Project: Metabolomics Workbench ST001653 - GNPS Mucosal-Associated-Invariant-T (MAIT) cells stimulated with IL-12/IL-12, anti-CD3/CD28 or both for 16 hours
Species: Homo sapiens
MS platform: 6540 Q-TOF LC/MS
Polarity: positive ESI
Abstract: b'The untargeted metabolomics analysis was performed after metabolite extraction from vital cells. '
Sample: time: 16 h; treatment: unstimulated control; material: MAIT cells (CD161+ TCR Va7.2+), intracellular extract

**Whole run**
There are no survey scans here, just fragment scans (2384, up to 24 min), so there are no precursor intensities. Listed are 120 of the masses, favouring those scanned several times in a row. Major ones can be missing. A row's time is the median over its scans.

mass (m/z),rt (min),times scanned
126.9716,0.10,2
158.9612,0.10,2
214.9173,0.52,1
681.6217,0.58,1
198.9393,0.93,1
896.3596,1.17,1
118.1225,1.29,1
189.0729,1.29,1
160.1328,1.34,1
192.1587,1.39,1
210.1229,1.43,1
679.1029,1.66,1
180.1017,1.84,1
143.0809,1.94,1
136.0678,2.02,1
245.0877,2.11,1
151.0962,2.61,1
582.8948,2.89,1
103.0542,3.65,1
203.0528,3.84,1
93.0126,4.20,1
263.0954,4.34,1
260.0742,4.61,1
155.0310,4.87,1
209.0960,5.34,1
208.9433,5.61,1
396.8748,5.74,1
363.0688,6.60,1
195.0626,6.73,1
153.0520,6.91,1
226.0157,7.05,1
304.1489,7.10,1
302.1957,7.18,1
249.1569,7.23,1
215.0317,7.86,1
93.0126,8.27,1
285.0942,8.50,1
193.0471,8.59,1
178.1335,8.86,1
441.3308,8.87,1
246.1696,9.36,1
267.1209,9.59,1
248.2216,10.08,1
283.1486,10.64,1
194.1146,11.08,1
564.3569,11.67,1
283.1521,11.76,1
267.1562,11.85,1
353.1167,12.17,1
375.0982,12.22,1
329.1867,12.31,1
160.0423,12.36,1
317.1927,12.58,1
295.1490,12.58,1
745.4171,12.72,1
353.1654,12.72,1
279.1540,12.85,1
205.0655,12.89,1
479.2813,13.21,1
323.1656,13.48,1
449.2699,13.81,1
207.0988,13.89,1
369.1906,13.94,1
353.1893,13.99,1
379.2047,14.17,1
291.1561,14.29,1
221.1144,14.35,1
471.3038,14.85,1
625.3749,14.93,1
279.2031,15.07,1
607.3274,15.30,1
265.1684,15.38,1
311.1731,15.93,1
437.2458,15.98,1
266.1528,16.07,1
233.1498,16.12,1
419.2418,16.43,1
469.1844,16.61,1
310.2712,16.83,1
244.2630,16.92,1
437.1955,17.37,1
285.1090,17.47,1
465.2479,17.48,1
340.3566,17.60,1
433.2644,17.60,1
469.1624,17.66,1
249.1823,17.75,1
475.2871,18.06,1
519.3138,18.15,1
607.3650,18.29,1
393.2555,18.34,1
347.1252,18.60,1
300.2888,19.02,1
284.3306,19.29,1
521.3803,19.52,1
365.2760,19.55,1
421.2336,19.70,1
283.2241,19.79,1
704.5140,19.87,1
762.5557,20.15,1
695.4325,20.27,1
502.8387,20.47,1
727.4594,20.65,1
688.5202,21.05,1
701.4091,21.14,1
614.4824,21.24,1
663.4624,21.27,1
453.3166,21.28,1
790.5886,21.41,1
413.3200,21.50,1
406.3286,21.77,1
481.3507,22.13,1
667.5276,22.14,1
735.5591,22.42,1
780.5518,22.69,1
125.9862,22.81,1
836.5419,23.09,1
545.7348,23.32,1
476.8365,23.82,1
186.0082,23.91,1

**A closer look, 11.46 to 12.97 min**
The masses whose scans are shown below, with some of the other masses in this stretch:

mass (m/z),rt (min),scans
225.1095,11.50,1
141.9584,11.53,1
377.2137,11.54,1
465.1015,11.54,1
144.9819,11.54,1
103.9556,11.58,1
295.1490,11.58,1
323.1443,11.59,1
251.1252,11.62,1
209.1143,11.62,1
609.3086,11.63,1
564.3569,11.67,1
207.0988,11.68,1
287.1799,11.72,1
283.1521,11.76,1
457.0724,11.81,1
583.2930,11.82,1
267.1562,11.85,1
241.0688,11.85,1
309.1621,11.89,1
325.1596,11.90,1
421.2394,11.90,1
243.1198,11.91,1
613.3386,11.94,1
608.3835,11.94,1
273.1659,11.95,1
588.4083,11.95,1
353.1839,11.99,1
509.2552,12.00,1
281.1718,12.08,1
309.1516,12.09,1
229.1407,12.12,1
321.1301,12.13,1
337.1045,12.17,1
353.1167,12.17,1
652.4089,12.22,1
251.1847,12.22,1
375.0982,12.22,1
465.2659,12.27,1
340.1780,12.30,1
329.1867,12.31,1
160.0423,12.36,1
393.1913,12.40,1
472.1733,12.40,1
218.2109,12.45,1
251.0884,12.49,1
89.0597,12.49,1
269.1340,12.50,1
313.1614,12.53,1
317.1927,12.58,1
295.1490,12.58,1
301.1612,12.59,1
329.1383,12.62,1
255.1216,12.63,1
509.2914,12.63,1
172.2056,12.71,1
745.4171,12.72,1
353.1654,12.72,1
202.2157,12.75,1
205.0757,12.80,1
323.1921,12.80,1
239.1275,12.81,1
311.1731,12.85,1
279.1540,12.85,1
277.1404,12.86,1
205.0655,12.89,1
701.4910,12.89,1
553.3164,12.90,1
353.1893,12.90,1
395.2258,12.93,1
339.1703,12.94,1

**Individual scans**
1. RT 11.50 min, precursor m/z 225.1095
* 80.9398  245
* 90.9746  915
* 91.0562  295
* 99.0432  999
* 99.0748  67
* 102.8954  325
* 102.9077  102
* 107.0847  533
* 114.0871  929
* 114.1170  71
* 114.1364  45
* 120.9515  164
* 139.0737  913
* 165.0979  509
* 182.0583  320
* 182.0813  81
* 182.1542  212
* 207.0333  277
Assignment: Tentative composition C10H18NaO4+. Much of the strong signal is not assigned to this ion.

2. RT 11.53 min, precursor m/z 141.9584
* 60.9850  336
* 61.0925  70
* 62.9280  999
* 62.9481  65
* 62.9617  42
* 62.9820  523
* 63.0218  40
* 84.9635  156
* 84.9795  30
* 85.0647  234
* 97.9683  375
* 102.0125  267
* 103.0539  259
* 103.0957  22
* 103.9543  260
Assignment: Reads as inorganic or metal-containing ion.

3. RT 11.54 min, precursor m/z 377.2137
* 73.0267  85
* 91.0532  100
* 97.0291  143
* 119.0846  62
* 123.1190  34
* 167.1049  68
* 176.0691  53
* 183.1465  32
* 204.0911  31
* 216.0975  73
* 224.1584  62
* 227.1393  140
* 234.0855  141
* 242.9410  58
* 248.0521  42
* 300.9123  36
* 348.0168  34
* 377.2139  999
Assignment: By mass alone: 119.0846 C9H11+, 97.0291 C5H5O2+, 91.0532 C7H7+. Possible markers: 91.0532 (benzyl or tropylium). No confident formula. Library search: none.

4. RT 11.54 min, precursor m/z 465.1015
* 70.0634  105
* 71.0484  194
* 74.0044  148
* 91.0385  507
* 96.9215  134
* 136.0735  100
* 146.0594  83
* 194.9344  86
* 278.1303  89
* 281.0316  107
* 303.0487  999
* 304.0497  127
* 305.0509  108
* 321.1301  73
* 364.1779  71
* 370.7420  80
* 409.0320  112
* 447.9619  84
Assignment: Mass differences fit C6H10O5 to 303.0487. By mass alone: 91.0385 C3H7O3+. No confident formula. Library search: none.

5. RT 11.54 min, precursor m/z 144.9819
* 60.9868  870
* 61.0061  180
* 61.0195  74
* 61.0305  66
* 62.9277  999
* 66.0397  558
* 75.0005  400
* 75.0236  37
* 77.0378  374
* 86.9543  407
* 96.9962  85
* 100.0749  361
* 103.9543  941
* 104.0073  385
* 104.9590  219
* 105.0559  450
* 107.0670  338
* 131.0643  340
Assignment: Reads as inorganic or metal-containing ion. A better scan would help confirm this.

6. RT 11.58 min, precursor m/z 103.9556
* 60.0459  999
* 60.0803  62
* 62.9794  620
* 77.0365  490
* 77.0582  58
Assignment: Reads as inorganic or metal-containing ion. A better scan would help confirm this.

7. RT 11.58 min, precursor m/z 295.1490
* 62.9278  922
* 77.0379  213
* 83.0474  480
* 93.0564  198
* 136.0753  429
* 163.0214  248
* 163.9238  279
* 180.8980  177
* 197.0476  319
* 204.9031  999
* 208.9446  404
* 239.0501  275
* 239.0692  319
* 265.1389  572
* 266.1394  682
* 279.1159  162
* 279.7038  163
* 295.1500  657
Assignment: Mass differences fit CH2O to 265.1389. By mass alone: 77.0379 C6H5+. No confident formula. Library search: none.

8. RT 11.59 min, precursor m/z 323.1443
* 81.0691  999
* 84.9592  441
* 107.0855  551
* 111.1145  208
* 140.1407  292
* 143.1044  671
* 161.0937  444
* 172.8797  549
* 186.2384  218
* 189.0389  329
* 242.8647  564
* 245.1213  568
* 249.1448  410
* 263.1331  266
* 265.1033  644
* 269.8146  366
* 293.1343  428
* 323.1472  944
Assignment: Mass differences fit CH2O to 293.1343, C2H2O3 to 249.1448. By mass alone: 107.0855 C8H11+, 81.0691 C6H9+. No confident formula. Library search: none.

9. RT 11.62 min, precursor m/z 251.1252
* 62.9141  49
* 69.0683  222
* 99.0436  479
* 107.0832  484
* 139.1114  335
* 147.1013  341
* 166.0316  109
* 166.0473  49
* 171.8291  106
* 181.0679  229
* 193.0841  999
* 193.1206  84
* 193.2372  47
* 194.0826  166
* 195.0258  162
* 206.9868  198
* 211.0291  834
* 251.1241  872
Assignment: Tentative composition C12H20NaO4+.
Possible structures for C12H20O4 [M+Na]+ (probability):
(5-ethyl-2,2-dimethyl-1,3-dioxan-5-yl)methyl prop-2-enoate, C=CC(=O)OCC1(CC)COC(C)(C)OC1 (0.11)
something else (0.89)
Peaks:
m/z 251.1241 C12H20NaO4+ (precursor)
m/z 193.1206 C10H18NaO2+
m/z 193.0841 C9H14NaO3+
m/z 147.1013 C7H15O3+
m/z 139.1114 C9H15O+
m/z 99.0436 C5H7O2+

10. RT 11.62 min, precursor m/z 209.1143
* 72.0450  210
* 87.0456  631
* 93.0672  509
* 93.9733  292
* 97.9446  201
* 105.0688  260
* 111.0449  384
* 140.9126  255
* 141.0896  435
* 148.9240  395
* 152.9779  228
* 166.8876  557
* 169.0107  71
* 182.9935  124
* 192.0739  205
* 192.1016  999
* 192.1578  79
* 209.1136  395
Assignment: Tentative composition C10H18NaO3+. A better scan would help confirm this. Much of the strong signal is not assigned to this ion.

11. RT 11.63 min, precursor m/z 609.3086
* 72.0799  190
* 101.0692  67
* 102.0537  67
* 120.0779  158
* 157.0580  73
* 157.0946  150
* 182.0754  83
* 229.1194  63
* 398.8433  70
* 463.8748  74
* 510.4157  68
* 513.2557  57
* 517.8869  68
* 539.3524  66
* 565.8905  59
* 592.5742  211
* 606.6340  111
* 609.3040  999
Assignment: By mass alone: 72.0799 C4H10N+. No confident formula. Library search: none.

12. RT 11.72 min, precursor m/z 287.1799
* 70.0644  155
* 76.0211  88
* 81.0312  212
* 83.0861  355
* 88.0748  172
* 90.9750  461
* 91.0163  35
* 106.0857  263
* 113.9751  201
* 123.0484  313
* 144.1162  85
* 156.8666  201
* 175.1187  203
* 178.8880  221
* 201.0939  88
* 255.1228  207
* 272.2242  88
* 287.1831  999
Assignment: By mass alone: 106.0857 C4H12NO2+, 83.0861 C6H11+, 70.0644 C4H8N+. Possible markers: 70.0644 (proline immonium). No confident formula. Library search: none.

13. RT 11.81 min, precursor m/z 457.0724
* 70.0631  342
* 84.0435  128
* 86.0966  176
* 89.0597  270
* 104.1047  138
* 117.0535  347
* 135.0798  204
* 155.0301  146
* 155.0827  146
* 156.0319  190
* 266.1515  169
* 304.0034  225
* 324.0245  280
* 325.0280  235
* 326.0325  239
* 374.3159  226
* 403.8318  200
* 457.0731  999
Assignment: By mass alone: 117.0535 C5H9O3+, 89.0597 C4H9O2+, 86.0966 C5H12N+, 84.0435 C4H6NO+. Possible markers: 89.0597 (polyethylene glycol unit), 86.0966 (leucine or isoleucine immonium), 84.0435 (glutamate or glutamine fragment). No confident formula. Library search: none.

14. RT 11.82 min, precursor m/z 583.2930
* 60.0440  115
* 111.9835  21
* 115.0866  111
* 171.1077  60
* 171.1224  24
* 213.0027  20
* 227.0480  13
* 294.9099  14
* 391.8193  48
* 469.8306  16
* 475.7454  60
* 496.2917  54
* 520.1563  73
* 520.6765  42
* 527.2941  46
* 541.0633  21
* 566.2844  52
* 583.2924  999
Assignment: By mass alone: 115.0866 C5H11N2O+, 60.0440 C2H6NO+. No confident formula. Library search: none.

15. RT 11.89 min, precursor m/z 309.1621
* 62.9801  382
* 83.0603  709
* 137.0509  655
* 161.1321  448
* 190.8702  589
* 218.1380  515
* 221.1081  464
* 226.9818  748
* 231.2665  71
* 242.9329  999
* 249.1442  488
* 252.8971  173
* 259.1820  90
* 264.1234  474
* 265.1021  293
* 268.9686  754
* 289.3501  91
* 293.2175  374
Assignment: By mass alone: 161.1321 C12H17+, 83.0603 C4H7N2+. No confident formula. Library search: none.

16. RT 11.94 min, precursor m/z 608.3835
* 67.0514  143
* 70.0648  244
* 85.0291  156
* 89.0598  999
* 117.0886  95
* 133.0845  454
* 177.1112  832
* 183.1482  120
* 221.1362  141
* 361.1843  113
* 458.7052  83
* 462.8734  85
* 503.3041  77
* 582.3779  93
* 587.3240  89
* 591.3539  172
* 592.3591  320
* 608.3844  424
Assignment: Composition C26H58NO14+; not identified further. Class: Organooxygen compounds.
Peaks:
m/z 608.3844 C26H58NO14+ (precursor)
m/z 503.3041 C22H47O12+
m/z 177.1112 C8H17O4+
m/z 89.0598 C4H9O2+
m/z 85.0291 C4H5O2+

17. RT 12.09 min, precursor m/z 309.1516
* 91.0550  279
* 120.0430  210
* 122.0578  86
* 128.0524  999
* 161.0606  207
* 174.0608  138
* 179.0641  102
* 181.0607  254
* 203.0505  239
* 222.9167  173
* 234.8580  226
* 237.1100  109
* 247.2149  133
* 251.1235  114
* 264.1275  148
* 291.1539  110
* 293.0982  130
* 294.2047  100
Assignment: By mass alone: 91.0550 C7H7+. Possible markers: 91.0550 (benzyl or tropylium). No confident formula. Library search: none.

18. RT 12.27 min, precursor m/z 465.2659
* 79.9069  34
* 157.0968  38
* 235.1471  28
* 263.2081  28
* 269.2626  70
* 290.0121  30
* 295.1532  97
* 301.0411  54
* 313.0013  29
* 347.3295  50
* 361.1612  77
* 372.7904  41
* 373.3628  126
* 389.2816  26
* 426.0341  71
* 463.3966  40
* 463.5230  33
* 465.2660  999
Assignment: Tentative composition C20H42NaO10+. This ion alone may not settle the call.

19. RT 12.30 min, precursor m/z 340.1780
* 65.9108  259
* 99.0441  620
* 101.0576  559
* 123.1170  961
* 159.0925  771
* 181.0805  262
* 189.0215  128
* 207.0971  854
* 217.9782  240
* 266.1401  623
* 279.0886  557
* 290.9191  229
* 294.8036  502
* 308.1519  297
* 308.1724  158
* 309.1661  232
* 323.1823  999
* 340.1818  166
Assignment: Mass differences fit CH4O to 308.1519. By mass alone: 123.1170 C9H15+, 99.0441 C5H7O2+. No confident formula. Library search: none.

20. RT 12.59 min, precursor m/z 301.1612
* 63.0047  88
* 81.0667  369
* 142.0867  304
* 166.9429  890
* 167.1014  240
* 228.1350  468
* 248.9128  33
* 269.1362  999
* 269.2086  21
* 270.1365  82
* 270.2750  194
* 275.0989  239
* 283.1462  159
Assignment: Mass differences fit CH4O to 269.1362. No confident formula. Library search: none.

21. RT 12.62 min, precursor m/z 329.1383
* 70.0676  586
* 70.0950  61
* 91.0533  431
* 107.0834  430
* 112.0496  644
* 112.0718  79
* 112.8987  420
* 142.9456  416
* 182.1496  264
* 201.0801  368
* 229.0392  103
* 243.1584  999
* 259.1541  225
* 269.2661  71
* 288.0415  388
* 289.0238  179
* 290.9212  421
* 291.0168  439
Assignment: By mass alone: 112.0496 C4H6N3O+, 91.0533 C7H7+. Possible markers: 91.0533 (benzyl or tropylium). No confident formula. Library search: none.

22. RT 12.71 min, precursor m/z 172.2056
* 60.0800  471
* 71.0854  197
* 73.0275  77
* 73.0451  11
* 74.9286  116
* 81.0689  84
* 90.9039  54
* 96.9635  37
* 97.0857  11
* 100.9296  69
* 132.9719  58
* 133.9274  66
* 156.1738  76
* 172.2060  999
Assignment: Likely formula C11H25N ([M+H]+, ion C11H26N+). Class: Organonitrogen compounds.
Possible structures (probability):
Iproheptine, CC(C)CCCC(C)NC(C)C as [M+H]+ (0.45)
octyltrimethylammonium ion, CCCCCCCC[N+](C)(C)C as [M]+ (0.06)
something else (0.49)
Peaks:
m/z 172.2060 C11H26N+ (precursor)
m/z 156.1738 C10H22N+
m/z 71.0854 C5H11+
m/z 60.0800 C3H10N+

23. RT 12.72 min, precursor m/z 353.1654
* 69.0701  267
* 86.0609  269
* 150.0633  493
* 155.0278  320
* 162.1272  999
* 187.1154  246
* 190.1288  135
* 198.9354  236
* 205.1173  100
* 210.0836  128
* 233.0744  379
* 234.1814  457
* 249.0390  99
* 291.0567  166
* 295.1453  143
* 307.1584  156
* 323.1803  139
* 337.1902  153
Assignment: Mass differences fit CH2O2 to 307.1584. By mass alone: 162.1272 C11H16N+, 86.0609 C4H8NO+, 69.0701 C5H9+. No confident formula. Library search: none.

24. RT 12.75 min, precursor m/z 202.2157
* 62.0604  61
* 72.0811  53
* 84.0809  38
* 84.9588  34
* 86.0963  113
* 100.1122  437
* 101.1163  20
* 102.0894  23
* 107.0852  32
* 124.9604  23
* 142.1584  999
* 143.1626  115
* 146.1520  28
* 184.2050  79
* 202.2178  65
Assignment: Likely formula C12H27NO ([M+H]+, ion C12H28NO+). Class: Organonitrogen compounds.
Possible structures for C12H27NO [M+H]+ (probability):
4-(dibutylamino)butan-2-ol, CCCCN(CCCC)CCC(C)O (in silico) (0.11)
something else (0.89)
Peaks:
m/z 202.2178 C12H28NO+ (precursor)
m/z 184.2050 C12H26N+
m/z 142.1584 C9H20N+
m/z 100.1122 C6H14N+
m/z 86.0963 C5H12N+
m/z 72.0811 C4H10N+
m/z 62.0604 C2H8NO+

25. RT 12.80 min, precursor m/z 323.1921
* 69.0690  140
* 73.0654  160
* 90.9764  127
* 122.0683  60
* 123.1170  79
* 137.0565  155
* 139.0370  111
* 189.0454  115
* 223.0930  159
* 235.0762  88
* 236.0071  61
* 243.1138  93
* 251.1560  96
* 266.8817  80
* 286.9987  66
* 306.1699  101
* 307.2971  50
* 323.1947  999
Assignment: By mass alone: 123.1170 C9H15+, 73.0654 C4H9O+, 69.0690 C5H9+. No confident formula. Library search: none.

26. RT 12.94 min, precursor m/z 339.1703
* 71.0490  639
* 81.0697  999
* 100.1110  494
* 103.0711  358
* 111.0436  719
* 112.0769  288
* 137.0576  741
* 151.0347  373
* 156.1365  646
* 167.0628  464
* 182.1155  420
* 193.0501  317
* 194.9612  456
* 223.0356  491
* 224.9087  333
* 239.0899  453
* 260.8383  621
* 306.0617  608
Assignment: Tentative composition C20H23N2O3+. Much of the strong signal is not assigned to this ion.

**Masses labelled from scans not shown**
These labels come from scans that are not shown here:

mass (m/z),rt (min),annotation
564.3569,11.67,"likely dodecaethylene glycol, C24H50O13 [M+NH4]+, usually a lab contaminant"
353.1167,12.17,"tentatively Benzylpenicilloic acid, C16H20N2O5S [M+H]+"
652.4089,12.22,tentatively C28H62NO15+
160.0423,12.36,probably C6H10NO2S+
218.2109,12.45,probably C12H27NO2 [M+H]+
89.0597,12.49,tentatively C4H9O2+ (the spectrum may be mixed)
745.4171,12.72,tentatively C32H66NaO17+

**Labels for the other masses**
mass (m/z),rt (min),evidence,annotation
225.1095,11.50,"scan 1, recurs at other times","tentatively C10H18NaO4+ (the spectrum may be mixed) (perhaps background, or a peak's tail)"
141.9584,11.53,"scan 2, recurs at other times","probably an inorganic or metal-containing ion (perhaps background, or a peak's tail)"
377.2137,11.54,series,"probably an ethoxylated polymer, in a series 44.026 Da apart in neutral mass"
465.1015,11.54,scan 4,unlabelled
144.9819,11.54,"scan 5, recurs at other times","probably an inorganic or metal-containing ion (perhaps background, or a peak's tail)"
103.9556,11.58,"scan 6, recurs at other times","probably an inorganic or metal-containing ion (perhaps background, or a peak's tail)"
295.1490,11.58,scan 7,unlabelled
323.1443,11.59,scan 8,unlabelled
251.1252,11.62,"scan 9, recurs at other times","tentatively C12H20NaO4+ (perhaps background, or a peak's tail)"
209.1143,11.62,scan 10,tentatively C10H18NaO3+ (the spectrum may be mixed)
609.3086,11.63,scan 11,unlabelled
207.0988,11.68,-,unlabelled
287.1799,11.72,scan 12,unlabelled
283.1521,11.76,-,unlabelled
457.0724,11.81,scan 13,unlabelled
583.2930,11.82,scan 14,unlabelled
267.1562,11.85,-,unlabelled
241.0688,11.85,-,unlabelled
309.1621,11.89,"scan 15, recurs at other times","unlabelled (perhaps background, or a peak's tail)"
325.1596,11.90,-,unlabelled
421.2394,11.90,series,"probably an ethoxylated polymer, in a series 44.026 Da apart in neutral mass"
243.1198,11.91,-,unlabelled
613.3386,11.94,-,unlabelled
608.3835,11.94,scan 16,C26H58NO14+
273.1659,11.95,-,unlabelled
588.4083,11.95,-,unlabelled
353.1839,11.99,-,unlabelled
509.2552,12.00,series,"probably an ethoxylated polymer, in a series 44.026 Da apart in neutral mass"
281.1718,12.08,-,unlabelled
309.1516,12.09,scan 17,unlabelled
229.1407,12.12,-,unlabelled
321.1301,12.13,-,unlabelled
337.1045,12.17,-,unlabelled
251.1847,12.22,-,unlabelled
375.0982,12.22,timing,probably [M+Na]+ of the molecule that gives 353.1167 (tentatively Benzylpenicilloic acid)
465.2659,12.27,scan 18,"tentatively C20H42NaO10+, in a PEG-type series, so probably a contaminant"
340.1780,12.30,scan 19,unlabelled
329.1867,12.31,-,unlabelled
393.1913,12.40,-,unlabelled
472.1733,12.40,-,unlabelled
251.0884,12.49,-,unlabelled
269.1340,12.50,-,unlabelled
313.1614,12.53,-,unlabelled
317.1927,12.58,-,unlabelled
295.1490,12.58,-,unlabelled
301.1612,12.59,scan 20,unlabelled
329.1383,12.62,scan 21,unlabelled
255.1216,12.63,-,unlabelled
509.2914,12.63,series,"probably an ethoxylated polymer, in a series 44.026 Da apart in neutral mass"
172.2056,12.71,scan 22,probably C11H25N [M+H]+
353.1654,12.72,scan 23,unlabelled
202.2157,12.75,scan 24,probably C12H27NO [M+H]+
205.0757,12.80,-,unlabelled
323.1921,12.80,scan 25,unlabelled
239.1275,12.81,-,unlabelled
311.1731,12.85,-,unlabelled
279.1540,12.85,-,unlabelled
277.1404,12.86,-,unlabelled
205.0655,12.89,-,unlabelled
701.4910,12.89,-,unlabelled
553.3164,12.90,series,"probably an ethoxylated polymer, in a series 44.026 Da apart in neutral mass"
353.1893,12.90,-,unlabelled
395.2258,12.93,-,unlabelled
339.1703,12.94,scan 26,tentatively C20H23N2O3+ (the spectrum may be mixed)

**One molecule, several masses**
- At 12.17 min, 2 masses probably come from one molecule, tentatively Benzylpenicilloic acid (C16H20N2O5S): 353.1167 [M+H]+ and 375.0982 [M+Na]+.